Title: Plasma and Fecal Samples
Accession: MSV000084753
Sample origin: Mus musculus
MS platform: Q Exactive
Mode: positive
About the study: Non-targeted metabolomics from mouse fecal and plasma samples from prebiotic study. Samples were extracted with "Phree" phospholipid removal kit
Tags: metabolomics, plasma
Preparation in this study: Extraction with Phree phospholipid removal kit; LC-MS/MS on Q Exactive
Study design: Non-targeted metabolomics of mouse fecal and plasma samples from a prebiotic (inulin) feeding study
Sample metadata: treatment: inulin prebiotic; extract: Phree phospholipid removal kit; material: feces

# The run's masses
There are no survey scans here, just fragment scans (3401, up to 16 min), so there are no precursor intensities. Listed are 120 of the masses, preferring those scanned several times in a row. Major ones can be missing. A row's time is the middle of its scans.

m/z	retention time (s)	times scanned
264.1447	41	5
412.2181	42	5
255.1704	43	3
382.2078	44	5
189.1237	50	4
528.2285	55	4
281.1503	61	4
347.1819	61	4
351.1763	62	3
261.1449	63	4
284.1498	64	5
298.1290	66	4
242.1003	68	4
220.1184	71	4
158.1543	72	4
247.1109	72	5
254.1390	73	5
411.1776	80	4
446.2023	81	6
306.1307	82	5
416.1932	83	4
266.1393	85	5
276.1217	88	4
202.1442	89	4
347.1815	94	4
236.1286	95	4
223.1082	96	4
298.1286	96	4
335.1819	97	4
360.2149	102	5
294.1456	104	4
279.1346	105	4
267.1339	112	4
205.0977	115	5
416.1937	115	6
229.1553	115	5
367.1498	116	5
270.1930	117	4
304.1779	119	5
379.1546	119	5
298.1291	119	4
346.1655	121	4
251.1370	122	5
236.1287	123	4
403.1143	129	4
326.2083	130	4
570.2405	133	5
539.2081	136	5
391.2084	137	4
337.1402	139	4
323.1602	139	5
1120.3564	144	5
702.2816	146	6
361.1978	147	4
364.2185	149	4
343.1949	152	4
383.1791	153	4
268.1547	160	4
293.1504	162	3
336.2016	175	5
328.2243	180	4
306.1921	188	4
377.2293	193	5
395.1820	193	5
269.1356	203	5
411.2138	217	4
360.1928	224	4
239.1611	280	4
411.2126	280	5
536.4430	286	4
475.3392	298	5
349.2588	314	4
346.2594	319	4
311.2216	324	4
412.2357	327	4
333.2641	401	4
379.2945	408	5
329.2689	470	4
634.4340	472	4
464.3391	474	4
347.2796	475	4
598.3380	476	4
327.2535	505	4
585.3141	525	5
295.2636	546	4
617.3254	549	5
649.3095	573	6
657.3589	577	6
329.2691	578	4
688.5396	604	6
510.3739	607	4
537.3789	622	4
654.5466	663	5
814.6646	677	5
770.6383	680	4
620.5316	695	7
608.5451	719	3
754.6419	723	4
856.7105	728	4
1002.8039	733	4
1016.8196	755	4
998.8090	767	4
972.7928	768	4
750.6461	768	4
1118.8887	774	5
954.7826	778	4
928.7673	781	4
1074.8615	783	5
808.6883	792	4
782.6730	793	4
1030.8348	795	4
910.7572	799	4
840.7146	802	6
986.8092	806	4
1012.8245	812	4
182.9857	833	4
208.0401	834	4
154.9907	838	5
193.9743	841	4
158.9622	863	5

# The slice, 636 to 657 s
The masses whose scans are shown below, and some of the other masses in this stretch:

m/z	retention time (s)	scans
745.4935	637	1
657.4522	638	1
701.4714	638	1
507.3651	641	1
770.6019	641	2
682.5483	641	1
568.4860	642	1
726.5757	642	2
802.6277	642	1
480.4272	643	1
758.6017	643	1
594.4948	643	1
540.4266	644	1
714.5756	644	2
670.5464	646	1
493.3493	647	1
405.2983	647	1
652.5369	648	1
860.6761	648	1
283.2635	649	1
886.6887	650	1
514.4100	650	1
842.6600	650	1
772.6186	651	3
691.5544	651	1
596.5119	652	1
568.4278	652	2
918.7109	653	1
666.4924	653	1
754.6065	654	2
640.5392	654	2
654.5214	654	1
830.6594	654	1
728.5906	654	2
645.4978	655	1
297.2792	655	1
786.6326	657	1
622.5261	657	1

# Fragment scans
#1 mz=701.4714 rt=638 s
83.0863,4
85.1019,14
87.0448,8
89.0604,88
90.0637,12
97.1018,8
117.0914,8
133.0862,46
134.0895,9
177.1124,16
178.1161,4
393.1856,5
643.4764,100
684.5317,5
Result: Fragments with one fitting formula: 133.0862 C6H13O3+, 117.0914 C6H13O2+, 97.1018 C7H13+, 89.0604 C4H9O2+, 87.0448 C4H7O2+, 85.1019 C6H13+. Often a marker: 133.0862 (polyethylene glycol unit), 89.0604 (polyethylene glycol unit); isomers are possible.

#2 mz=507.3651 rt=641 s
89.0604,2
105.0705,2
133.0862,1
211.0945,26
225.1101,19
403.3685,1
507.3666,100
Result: Ion formula probably C28H52NaO6+. Another ion of the same compound would help confirm this. Estimated probability 0.63.
Peak assignments: m/z 105.0705 C8H9+; m/z 211.0945 C9H16NaO4+; m/z 225.1101 C10H18NaO4+; m/z 507.3666 precursor

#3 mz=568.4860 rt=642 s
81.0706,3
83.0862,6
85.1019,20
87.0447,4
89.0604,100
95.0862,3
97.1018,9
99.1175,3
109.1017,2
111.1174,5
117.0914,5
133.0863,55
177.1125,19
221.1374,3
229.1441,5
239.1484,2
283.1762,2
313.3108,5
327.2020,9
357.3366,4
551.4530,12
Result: Fragments with one fitting formula: 133.0863 C6H13O3+, 117.0914 C6H13O2+, 97.1018 C7H13+, 89.0604 C4H9O2+, 85.1019 C6H13+, 83.0862 C6H11+. Often a marker: 133.0863 (polyethylene glycol unit), 89.0604 (polyethylene glycol unit); isomers are possible.

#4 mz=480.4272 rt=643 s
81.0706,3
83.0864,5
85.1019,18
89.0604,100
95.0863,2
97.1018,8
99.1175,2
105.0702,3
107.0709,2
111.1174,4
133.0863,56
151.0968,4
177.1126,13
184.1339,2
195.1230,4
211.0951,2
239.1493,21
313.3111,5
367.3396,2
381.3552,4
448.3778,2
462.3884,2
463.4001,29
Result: [M+NH4]+ of C26H54O6; a weak lead is 2-[2-[2-[2-(2-hexadecoxyethoxy)ethoxy]ethoxy]ethoxy]ethanol, CCCCCCCCCCCCCCCCOCCOCCOCCOCCOCCO or something close to it. Estimated probability 0.68. Class: Organooxygen compounds.
Peak assignments: m/z 83.0864 C6H11+; m/z 85.1019 C6H13+; m/z 97.1018 C7H13+; m/z 151.0968 C6H15O4+; m/z 239.1493 C10H23O6+; m/z 463.4001 C26H55O6+ (loss of NH3)

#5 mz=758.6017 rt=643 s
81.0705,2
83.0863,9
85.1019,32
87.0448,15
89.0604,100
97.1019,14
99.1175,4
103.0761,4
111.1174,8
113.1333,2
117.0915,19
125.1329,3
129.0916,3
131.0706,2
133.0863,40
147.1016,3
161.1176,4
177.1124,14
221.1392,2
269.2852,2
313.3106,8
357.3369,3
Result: C39H84NO12+; most likely C39H80O12 as [M+NH4]+. No structure assigned. Estimated probability 0.95. Class: Organooxygen compounds.
Candidates for C39H80O12 [M+NH4]+, with the chance of each: CCCCCCCCCCCCOCC(C)OCC(C)OCC(C)OCC(C)OCC(C)OCCOCCOCCOCCOCCOCCO: 0.08; CCCCCCCCCCCCCCCCCOCCOCCOCCOCCOCCOCCOCCOCCOCCOCCOCCO: 0.04; other: 0.88
Peak assignments: m/z 83.0863 C6H11+; m/z 85.1019 C6H13+; m/z 87.0448 C4H7O2+; m/z 89.0604 C4H9O2+; m/z 97.1019 C7H13+; m/z 99.1175 C7H15+; m/z 111.1174 C8H15+; m/z 117.0915 C6H13O2+; m/z 133.0863 C6H13O3+; m/z 177.1124 C8H17O4+; m/z 313.3106 C20H41O2+

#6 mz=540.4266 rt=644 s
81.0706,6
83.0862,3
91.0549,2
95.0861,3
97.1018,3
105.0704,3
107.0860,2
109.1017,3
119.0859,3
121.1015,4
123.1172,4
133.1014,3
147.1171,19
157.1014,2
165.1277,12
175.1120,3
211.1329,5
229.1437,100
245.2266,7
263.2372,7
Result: Ion formula C31H58NO6+; adduct and structure open. Estimated probability 1.00.
Peak assignments: m/z 81.0706 C6H9+; m/z 123.1172 C9H15+; m/z 147.1171 C11H15+; m/z 165.1277 C11H17O+; m/z 211.1329 C12H19O3+; m/z 229.1437 C12H21O4+; m/z 245.2266 C18H29+; m/z 263.2372 C18H31O+

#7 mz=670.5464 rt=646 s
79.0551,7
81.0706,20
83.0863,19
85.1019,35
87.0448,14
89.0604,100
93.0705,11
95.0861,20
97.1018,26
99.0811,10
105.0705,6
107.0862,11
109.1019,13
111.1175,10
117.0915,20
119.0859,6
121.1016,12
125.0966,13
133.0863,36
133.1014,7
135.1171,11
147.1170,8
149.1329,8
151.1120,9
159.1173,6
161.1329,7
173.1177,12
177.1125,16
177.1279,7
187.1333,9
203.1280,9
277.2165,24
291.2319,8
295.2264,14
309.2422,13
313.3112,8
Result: C35H76NO10+; most likely C35H72O10 as [M+NH4]+. No structure assigned. Estimated probability 0.71.
Candidates for C35H72O10 [M+NH4]+, with the chance of each: CCCCCCCCCCCCCCCCOCCOCCOCCOCCOCCOCCOCCOCCOCCOC: 0.16; CCCCCCCCCCCCCCOCC(C)OCC(C)OCC(C)OCCOCCOCCOCCOCCOCCO: 0.09; CCCCCCCCCCCCCCCCCOCCOCCOCCOCCOCCOCCOCCOCCOCCO: 0.05; other: 0.70
Peak assignments: m/z 79.0551 C6H7+; m/z 81.0706 C6H9+; m/z 83.0863 C6H11+; m/z 85.1019 C6H13+; m/z 87.0448 C4H7O2+; m/z 93.0705 C7H9+; m/z 95.0861 C7H11+; m/z 97.1018 C7H13+; m/z 99.0811 C6H11O+; m/z 105.0705 C8H9+; m/z 107.0862 C8H11+; m/z 109.1019 C8H13+; m/z 111.1175 C8H15+; m/z 117.0915 C6H13O2+; m/z 119.0859 C9H11+; m/z 121.1016 C9H13+; m/z 125.0966 C8H13O+; m/z 133.1014 C10H13+; m/z 135.1171 C10H15+; m/z 147.1170 C11H15+; m/z 149.1329 C11H17+; m/z 151.1120 C10H15O+; m/z 159.1173 C12H15+; m/z 161.1329 C12H17+; m/z 173.1177 C9H17O3+; m/z 177.1279 C12H17O+; m/z 187.1333 C10H19O3+; m/z 203.1280 C10H19O4+; m/z 277.2165 C18H29O2+; m/z 291.2319 C19H31O2+; m/z 295.2264 C18H31O3+; m/z 309.2422 C19H33O3+; m/z 313.3112 C20H41O2+

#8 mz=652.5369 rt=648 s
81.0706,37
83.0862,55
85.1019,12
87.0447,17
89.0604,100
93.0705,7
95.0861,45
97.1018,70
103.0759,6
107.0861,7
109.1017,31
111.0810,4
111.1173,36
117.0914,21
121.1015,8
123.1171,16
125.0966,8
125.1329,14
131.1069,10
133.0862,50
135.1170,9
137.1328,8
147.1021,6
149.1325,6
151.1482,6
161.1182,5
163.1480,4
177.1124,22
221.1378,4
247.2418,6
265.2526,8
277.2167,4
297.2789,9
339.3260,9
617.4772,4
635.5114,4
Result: Ion formula probably C35H74NO9+. Another ion of the same compound would help confirm this. Estimated probability 0.61.
Peak assignments: m/z 81.0706 C6H9+; m/z 83.0862 C6H11+; m/z 85.1019 C6H13+; m/z 87.0447 C4H7O2+; m/z 93.0705 C7H9+; m/z 95.0861 C7H11+; m/z 97.1018 C7H13+; m/z 103.0759 C5H11O2+; m/z 107.0861 C8H11+; m/z 109.1017 C8H13+; m/z 111.0810 C7H11O+; m/z 111.1173 C8H15+; m/z 117.0914 C6H13O2+; m/z 121.1015 C9H13+; m/z 123.1171 C9H15+; m/z 125.0966 C8H13O+; m/z 125.1329 C9H17+; m/z 131.1069 C7H15O2+; m/z 135.1170 C10H15+; m/z 137.1328 C10H17+; m/z 147.1021 C7H15O3+; m/z 149.1325 C11H17+; m/z 151.1482 C11H19+; m/z 161.1182 C8H17O3+; m/z 163.1480 C12H19+; m/z 247.2418 C18H31+; m/z 265.2526 C18H33O+; m/z 277.2167 C18H29O2+; m/z 297.2789 C19H37O2+; m/z 339.3260 C22H43O2+; m/z 635.5114 C35H71O9+ (loss of NH3)

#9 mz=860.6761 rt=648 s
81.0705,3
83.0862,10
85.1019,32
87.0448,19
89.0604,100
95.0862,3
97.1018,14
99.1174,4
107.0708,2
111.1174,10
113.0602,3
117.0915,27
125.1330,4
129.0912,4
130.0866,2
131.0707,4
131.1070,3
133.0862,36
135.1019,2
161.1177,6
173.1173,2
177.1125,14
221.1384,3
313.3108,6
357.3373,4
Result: Fragments with one fitting formula: 161.1177 C8H17O3+, 133.0862 C6H13O3+, 117.0915 C6H13O2+, 111.1174 C8H15+, 97.1018 C7H13+, 89.0604 C4H9O2+, 87.0448 C4H7O2+, 85.1019 C6H13+, 83.0862 C6H11+. Often a marker: 133.0862 (polyethylene glycol unit), 89.0604 (polyethylene glycol unit); isomers are possible.

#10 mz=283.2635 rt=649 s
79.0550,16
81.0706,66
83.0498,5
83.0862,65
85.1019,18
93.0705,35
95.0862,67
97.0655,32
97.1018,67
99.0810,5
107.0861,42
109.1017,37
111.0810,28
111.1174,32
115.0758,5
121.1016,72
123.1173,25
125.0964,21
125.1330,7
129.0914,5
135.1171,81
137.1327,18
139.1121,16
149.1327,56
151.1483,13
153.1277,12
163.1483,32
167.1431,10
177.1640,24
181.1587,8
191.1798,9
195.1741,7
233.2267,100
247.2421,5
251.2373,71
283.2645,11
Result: Ion formula C18H35O2+; adduct and structure open. Estimated probability 1.00.
Peak assignments: m/z 79.0550 C6H7+; m/z 81.0706 C6H9+; m/z 83.0498 C5H7O+; m/z 83.0862 C6H11+; m/z 85.1019 C6H13+; m/z 93.0705 C7H9+; m/z 95.0862 C7H11+; m/z 97.0655 C6H9O+; m/z 97.1018 C7H13+; m/z 99.0810 C6H11O+; m/z 107.0861 C8H11+; m/z 109.1017 C8H13+; m/z 111.0810 C7H11O+; m/z 111.1174 C8H15+; m/z 115.0758 C6H11O2+; m/z 121.1016 C9H13+; m/z 123.1173 C9H15+; m/z 125.0964 C8H13O+; m/z 125.1330 C9H17+; m/z 129.0914 C7H13O2+; m/z 135.1171 C10H15+; m/z 137.1327 C10H17+; m/z 139.1121 C9H15O+; m/z 149.1327 C11H17+; m/z 151.1483 C11H19+; m/z 153.1277 C10H17O+; m/z 167.1431 C11H19O+; m/z 181.1587 C12H21O+; m/z 195.1741 C13H23O+ (loss of C5H12O); m/z 233.2267 C17H29+; m/z 247.2421 C18H31+ (loss of 2 H2O); m/z 251.2373 C17H31O+ (loss of CH4O); m/z 283.2645 precursor

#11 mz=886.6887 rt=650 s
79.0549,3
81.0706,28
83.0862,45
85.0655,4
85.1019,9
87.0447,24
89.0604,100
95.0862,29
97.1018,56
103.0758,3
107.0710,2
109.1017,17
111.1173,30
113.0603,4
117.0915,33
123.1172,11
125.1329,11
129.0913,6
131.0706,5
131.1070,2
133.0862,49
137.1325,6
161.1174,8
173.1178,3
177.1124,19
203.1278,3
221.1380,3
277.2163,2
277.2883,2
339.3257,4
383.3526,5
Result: Ion formula probably C46H96NO14+. Another ion of the same compound would help confirm this. Estimated probability 0.55.
Peak assignments: m/z 81.0706 C6H9+; m/z 83.0862 C6H11+; m/z 85.1019 C6H13+; m/z 87.0447 C4H7O2+; m/z 89.0604 C4H9O2+; m/z 95.0862 C7H11+; m/z 97.1018 C7H13+; m/z 109.1017 C8H13+; m/z 111.1173 C8H15+; m/z 113.0603 C6H9O2+; m/z 117.0915 C6H13O2+; m/z 123.1172 C9H15+; m/z 125.1329 C9H17+; m/z 129.0913 C7H13O2+; m/z 131.0706 C6H11O3+; m/z 133.0862 C6H13O3+; m/z 137.1325 C10H17+; m/z 161.1174 C8H17O3+; m/z 177.1124 C8H17O4+; m/z 339.3257 C22H43O2+; m/z 383.3526 C24H47O3+

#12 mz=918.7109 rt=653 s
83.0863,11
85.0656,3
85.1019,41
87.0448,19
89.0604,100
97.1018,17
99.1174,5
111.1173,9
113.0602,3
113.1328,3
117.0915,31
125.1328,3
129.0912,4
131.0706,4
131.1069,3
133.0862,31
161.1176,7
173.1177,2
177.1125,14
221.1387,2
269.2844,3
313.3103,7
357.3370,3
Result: Fragments with one fitting formula: 161.1176 C8H17O3+, 133.0862 C6H13O3+, 117.0915 C6H13O2+, 111.1173 C8H15+, 97.1018 C7H13+, 89.0604 C4H9O2+, 87.0448 C4H7O2+, 85.1019 C6H13+, 83.0863 C6H11+. Often a marker: 133.0862 (polyethylene glycol unit), 89.0604 (polyethylene glycol unit); isomers are possible.

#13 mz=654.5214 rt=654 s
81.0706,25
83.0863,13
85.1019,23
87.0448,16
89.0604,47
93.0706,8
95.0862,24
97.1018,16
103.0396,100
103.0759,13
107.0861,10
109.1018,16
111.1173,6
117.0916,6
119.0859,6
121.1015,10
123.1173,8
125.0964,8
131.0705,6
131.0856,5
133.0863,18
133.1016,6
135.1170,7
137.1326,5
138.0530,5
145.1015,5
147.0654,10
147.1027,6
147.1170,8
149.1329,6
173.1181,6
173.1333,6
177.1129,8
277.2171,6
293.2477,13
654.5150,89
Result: Fragments with one fitting formula: 173.1333 C13H17+, 173.1181 C9H17O3+, 149.1329 C11H17+, 147.1170 C11H15+, 147.1027 C7H15O3+, 145.1015 C11H13+, 137.1326 C10H17+, 135.1170 C10H15+, 133.1016 C10H13+, 133.0863 C6H13O3+, 131.0856 C10H11+, 131.0705 C6H11O3+, 125.0964 C8H13O+, 123.1173 C9H15+, 121.1015 C9H13+, 119.0859 C9H11+, 117.0916 C6H13O2+, 111.1173 C8H15+, 109.1018 C8H13+, 107.0861 C8H11+, 103.0759 C5H11O2+, 103.0396 C4H7O3+, 97.1018 C7H13+, 95.0862 C7H11+, 93.0706 C7H9+, 89.0604 C4H9O2+, 87.0448 C4H7O2+, 85.1019 C6H13+, 83.0863 C6H11+, 81.0706 C6H9+. Often a marker: 133.0863 (polyethylene glycol unit), 89.0604 (polyethylene glycol unit); isomers are possible.

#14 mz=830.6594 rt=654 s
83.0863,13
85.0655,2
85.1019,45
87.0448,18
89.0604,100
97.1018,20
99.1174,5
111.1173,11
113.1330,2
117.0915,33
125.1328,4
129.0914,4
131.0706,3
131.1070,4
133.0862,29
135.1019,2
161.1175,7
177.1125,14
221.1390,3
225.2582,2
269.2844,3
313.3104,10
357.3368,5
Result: C43H92NO13+; most likely C43H88O13 as [M+NH4]+. No structure assigned. Estimated probability 0.93.
Peak assignments: m/z 83.0863 C6H11+; m/z 85.1019 C6H13+; m/z 87.0448 C4H7O2+; m/z 89.0604 C4H9O2+; m/z 97.1018 C7H13+; m/z 99.1174 C7H15+; m/z 111.1173 C8H15+; m/z 117.0915 C6H13O2+; m/z 125.1328 C9H17+; m/z 133.0862 C6H13O3+; m/z 161.1175 C8H17O3+; m/z 177.1125 C8H17O4+; m/z 313.3104 C20H41O2+; m/z 357.3368 C22H45O3+

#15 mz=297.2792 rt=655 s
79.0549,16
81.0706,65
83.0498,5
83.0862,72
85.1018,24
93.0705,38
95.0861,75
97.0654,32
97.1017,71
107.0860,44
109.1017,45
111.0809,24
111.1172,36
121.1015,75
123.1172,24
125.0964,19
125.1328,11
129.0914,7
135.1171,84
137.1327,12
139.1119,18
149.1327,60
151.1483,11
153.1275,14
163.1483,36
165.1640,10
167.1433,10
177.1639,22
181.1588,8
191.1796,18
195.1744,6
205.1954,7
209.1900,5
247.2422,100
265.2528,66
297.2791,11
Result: Ion formula C19H37O2+; adduct and structure open. Estimated probability 1.00.
Peak assignments: m/z 79.0549 C6H7+; m/z 81.0706 C6H9+; m/z 83.0498 C5H7O+; m/z 83.0862 C6H11+; m/z 85.1018 C6H13+; m/z 93.0705 C7H9+; m/z 95.0861 C7H11+; m/z 97.0654 C6H9O+; m/z 97.1017 C7H13+; m/z 107.0860 C8H11+; m/z 109.1017 C8H13+; m/z 111.0809 C7H11O+; m/z 111.1172 C8H15+; m/z 121.1015 C9H13+; m/z 123.1172 C9H15+; m/z 125.0964 C8H13O+; m/z 125.1328 C9H17+; m/z 129.0914 C7H13O2+; m/z 135.1171 C10H15+; m/z 137.1327 C10H17+; m/z 139.1119 C9H15O+; m/z 149.1327 C11H17+; m/z 151.1483 C11H19+; m/z 153.1275 C10H17O+; m/z 163.1483 C12H19+; m/z 165.1640 C12H21+; m/z 167.1433 C11H19O+; m/z 181.1588 C12H21O+; m/z 195.1744 C13H23O+; m/z 209.1900 C14H25O+ (loss of C5H12O); m/z 247.2422 C18H31+; m/z 265.2528 C18H33O+ (loss of CH4O); m/z 297.2791 precursor

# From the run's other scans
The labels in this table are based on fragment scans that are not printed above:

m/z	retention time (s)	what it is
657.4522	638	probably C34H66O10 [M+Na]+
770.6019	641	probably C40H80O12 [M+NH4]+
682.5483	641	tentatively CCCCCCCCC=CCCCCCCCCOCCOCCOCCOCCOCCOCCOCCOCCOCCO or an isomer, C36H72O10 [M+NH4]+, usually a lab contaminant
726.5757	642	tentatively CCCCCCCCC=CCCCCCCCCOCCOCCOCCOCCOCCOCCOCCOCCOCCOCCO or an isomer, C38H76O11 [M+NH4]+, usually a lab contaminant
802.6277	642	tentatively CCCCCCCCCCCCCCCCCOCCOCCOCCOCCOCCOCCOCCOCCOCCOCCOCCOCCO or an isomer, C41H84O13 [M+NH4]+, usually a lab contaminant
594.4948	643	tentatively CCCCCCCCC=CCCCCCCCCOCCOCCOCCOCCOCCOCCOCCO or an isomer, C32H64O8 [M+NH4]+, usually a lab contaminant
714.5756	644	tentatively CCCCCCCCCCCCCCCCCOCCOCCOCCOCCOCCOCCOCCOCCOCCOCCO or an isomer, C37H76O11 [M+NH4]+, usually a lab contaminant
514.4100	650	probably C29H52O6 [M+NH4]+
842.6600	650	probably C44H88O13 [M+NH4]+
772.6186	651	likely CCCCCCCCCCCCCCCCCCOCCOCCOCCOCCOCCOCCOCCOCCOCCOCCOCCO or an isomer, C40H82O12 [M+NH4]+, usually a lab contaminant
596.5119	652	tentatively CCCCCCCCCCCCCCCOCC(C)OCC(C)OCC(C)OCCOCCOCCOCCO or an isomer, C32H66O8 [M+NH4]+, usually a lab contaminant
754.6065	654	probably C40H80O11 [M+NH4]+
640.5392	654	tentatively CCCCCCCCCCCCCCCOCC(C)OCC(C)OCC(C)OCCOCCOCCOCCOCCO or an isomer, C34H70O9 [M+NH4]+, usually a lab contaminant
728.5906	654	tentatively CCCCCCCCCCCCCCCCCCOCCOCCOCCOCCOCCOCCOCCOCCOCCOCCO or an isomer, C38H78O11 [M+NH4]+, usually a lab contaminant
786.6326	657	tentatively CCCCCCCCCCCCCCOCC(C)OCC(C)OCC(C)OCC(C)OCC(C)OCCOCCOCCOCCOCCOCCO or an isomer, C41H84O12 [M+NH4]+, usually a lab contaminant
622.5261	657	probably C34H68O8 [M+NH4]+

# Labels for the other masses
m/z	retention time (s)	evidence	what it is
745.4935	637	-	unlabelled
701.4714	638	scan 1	unlabelled
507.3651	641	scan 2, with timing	tentatively C28H52NaO6+, though it may just be [M+2Na-H]+ of the molecule that gives 480.4272 (C26H54O6), usually a lab contaminant
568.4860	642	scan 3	unlabelled
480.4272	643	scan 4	tentatively 2-[2-[2-[2-(2-hexadecoxyethoxy)ethoxy]ethoxy]ethoxy]ethanol or an isomer, C26H54O6 [M+NH4]+, usually a lab contaminant
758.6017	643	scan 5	probably C39H80O12 [M+NH4]+
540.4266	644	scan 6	C31H58NO6+
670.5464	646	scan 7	probably C35H72O10 [M+NH4]+
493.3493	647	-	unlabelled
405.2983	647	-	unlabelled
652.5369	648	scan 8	tentatively C35H74NO9+
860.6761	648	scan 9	unlabelled
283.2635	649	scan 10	C18H35O2+
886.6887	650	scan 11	tentatively C46H96NO14+
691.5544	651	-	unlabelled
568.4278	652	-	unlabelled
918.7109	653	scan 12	unlabelled
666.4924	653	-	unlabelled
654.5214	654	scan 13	unlabelled
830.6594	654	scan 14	probably C43H88O13 [M+NH4]+
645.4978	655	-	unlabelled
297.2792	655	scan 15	C19H37O2+